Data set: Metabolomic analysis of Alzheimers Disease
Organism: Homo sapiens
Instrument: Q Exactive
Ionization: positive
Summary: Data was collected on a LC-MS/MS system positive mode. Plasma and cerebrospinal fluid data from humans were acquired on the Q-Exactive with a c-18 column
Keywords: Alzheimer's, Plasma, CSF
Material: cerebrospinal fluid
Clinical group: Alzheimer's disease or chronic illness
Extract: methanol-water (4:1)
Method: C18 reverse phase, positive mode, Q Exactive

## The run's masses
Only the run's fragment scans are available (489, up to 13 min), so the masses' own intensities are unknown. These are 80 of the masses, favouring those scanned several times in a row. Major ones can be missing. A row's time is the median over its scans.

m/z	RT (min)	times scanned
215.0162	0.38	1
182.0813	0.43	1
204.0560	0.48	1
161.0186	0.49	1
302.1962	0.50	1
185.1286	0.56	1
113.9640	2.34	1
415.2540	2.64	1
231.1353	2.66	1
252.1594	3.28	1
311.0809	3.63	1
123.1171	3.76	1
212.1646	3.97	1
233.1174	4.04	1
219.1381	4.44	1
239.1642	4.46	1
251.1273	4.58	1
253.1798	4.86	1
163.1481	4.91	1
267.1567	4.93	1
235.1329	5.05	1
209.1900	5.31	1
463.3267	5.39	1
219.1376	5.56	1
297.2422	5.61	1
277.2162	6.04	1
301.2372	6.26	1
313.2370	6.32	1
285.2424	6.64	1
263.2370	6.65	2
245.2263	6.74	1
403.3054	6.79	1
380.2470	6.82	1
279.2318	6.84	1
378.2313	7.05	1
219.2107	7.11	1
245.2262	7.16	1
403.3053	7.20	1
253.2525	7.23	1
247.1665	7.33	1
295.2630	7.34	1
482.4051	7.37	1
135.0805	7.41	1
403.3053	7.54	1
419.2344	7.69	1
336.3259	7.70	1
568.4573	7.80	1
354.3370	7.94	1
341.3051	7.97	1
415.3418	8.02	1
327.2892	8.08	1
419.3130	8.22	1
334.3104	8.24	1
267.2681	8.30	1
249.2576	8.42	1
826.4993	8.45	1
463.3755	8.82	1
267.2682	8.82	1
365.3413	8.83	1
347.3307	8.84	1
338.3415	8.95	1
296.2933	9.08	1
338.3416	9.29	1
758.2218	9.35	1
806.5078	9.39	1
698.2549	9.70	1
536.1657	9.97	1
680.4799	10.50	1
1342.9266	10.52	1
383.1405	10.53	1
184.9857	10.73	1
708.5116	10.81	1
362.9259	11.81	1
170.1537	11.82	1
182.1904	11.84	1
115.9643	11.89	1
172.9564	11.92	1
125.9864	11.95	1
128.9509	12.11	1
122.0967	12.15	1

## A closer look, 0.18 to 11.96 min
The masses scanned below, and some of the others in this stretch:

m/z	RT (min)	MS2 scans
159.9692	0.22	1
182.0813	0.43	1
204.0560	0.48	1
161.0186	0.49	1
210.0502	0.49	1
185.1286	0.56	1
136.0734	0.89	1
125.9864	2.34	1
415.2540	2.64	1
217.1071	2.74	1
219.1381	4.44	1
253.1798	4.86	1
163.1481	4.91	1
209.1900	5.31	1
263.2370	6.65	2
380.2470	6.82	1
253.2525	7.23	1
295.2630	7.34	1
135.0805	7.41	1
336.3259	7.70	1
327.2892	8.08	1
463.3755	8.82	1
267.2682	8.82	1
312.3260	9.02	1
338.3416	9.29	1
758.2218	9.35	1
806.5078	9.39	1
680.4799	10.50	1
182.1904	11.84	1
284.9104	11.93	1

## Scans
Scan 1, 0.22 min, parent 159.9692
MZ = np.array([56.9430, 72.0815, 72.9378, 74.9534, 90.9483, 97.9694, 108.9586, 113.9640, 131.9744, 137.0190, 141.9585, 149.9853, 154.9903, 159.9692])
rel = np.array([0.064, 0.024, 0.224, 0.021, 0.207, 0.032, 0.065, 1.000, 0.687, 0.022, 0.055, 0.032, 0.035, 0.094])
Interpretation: Likely inorganic or metal-containing ion. Estimated probability 0.80.

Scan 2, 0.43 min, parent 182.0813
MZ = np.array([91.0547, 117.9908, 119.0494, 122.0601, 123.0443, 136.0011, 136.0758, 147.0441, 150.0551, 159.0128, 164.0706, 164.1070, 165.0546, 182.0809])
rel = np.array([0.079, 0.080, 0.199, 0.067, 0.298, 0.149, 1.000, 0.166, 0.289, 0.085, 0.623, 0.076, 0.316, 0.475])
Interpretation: Likely Tyrosine, NC(Cc1ccc(O)cc1)C(=O)O (C9H11NO3, [M+H]+). Estimated probability 0.80.
Peaks:
- 182.0809 precursor
- 165.0546 C9H9O3+ (NH3 lost)
- 164.0706 C9H10NO2+ (H2O lost)
- 150.0551 C8H8NO2+ (CH4O lost)
- 147.0441 C9H7O2+ (H2O + NH3 lost)
- 136.0758 C8H10NO+ tyrosine immonium
- 123.0443 C7H7O2+ (C2H5NO lost)
- 122.0601 C7H8NO+ (C2H4O2 lost)
- 119.0494 C8H7O+ (CH5NO2 lost)
- 91.0547 C7H7+ benzyl/tropylium
Candidates for C9H11NO3 [M+H]+, with the chance of each:
- Tyrosine, NC(Cc1ccc(O)cc1)C(=O)O 0.80
- something else 0.20

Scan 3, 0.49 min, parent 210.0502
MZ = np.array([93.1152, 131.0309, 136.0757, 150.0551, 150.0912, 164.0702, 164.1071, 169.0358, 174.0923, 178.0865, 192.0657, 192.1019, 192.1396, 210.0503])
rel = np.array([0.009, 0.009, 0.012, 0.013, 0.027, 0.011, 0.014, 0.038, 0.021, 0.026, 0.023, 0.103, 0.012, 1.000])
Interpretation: Probably not a sample metabolite as such: calcium adduct ion, CaC8H14N2S+. Estimated probability 0.51.

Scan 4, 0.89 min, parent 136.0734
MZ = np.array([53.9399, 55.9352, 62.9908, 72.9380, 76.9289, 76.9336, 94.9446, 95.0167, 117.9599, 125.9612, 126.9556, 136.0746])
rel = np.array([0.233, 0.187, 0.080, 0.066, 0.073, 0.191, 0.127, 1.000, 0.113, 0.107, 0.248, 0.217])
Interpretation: Likely inorganic or metal-containing ion. This scan alone may not settle the call. Estimated probability 0.78.

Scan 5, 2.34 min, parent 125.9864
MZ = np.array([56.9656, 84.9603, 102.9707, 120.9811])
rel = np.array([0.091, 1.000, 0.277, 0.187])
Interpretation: Probably not a sample metabolite as such: calcium adduct ion, CaC3H4NO2+. Estimated probability 0.65.

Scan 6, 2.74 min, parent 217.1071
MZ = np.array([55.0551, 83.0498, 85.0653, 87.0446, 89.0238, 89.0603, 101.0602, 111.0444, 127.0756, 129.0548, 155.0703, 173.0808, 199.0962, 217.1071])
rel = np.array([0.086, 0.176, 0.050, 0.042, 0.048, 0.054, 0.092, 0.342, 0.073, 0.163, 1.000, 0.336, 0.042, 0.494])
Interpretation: Tentatively Lactone G (AA-DEG), O=C1CCCCC(=O)OCCOCCO1 (C10H16O5, [M+H]+). Estimated probability 0.62.
Peaks:
- 217.1071 precursor
- 173.0808 C8H13O4+ (C2H4O lost)
- 155.0703 C8H11O3+ (C2H6O2 lost)
- 129.0548 C6H9O3+ (C4H8O2 lost)
- 127.0756 C7H11O2+ (C3H6O3 lost)
- 111.0444 C6H7O2+ (C4H10O3 lost)
- 101.0602 C5H9O2+ (C5H8O3 lost)
- 89.0603 C4H9O2+ (C6H8O3 lost)
- 89.0238 C3H5O3+ (C7H12O2 lost)
- 87.0446 C4H7O2+ (C6H10O3 lost)
- 85.0653 C5H9O+ (C5H8O4 lost)
- 83.0498 C5H7O+ (C5H10O4 lost)
- 55.0551 C4H7+ (C6H10O5 lost)
Candidates for C10H16O5 [M+H]+, with the chance of each:
- Lactone G (AA-DEG), O=C1CCCCC(=O)OCCOCCO1 0.62
- something else 0.38

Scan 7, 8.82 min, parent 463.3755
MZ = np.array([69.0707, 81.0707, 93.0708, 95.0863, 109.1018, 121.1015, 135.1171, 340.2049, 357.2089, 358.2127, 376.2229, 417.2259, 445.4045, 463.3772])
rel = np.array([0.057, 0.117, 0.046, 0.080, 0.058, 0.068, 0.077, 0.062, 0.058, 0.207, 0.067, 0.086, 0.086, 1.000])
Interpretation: Small ions: 135.1171 C10H15+, 121.1015 C9H13+, 109.1018 C8H13+, 95.0863 C7H11+, 93.0708 C7H9+, 81.0707 C6H9+, 69.0707 C5H9+. No confident formula. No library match.

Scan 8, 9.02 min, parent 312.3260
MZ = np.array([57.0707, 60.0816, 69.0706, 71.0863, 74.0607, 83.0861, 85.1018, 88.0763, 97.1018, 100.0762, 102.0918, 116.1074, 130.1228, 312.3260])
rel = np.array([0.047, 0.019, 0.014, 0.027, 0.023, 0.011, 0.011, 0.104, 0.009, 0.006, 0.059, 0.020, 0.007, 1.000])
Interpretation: [M+H]+ of C20H41NO; a weak lead is Icosanamide, CCCCCCCCCCCCCCCCCCCC(N)=O or something close to it. Estimated probability 0.53. Class: Fatty Acyls.
Peaks:
- 312.3260 precursor
- 130.1228 C7H16NO+ (C13H26 lost)
- 116.1074 C6H14NO+ (C14H28 lost)
- 102.0918 C5H12NO+
- 100.0762 C5H10NO+
- 97.1018 C7H13+
- 88.0763 C4H10NO+
- 85.1018 C6H13+
- 83.0861 C6H11+
- 74.0607 C3H8NO+
- 71.0863 C5H11+
- 69.0706 C5H9+
- 60.0816 C3H10N+
- 57.0707 C4H9+
Candidates for C20H41NO [M+H]+, with the chance of each:
- Icosanamide, CCCCCCCCCCCCCCCCCCCC(N)=O 0.35
- something else 0.65

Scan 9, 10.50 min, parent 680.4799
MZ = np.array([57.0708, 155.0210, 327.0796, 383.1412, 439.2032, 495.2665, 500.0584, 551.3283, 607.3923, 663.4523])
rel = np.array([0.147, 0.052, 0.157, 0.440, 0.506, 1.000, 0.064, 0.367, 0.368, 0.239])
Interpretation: Likely Tris(2,4-di-tert-butylphenyl)phosphate, CC(C)(C)c1ccc(OP(=O)(Oc2ccc(C(C)(C)C)cc2C(C)(C)C)Oc2ccc(C(C)(C)C)cc2C(C)(C)C)c(C(C)(C)C)c1 (C42H63O4P, [M+NH4]+). Estimated probability 0.84. Class: Organic phosphoric acids and derivatives.
Peaks:
- 607.3923 C38H56O4P+ (C4H11N lost)
- 495.2665 C30H40O4P+ (C12H27N lost)
- 383.1412 C22H24O4P+
- 327.0796 C18H16O4P+
- 57.0708 C4H9+
Candidates for C42H63O4P [M+NH4]+, with the chance of each:
- Tris(2,4-di-tert-butylphenyl)phosphate, CC(C)(C)c1ccc(OP(=O)(Oc2ccc(C(C)(C)C)cc2C(C)(C)C)Oc2ccc(C(C)(C)C)cc2C(C)(C)C)c(C(C)(C)C)c1 0.84
- something else 0.16

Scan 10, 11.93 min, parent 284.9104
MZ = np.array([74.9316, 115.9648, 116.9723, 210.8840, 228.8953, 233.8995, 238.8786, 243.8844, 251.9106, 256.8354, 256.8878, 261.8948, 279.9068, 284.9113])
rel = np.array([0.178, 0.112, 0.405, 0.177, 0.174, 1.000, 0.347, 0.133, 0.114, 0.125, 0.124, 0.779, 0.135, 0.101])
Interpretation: Likely inorganic or metal-containing ion. Estimated probability 0.80.

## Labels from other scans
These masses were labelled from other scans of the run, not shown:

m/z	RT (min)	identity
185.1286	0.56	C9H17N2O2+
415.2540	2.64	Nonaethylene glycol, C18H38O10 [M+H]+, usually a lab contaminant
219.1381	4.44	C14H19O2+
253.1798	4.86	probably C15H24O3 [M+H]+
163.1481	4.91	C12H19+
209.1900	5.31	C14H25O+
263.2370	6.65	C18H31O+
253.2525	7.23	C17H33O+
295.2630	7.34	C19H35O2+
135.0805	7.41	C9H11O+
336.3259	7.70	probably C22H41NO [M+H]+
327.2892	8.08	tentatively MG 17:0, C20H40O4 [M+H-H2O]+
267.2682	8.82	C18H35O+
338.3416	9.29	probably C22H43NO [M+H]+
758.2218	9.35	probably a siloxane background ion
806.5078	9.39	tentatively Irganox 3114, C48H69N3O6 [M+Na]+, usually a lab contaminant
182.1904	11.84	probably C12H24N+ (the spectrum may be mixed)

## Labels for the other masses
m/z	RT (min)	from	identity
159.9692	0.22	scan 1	probably an inorganic or metal-containing ion
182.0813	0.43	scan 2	likely Tyrosine, C9H11NO3 [M+H]+
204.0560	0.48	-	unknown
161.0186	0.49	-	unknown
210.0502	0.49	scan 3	probably a calcium adduct ion
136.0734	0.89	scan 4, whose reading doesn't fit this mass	unknown
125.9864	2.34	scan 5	probably a calcium adduct ion
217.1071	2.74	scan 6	tentatively Lactone G (AA-DEG), C10H16O5 [M+H]+, usually a lab contaminant
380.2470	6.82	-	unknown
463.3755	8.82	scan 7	unknown
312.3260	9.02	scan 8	tentatively Icosanamide or an isomer, C20H41NO [M+H]+
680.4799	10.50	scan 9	likely Tris(2,4-di-tert-butylphenyl)phosphate, C42H63O4P [M+NH4]+, usually a lab contaminant
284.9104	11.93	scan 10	probably an inorganic or metal-containing ion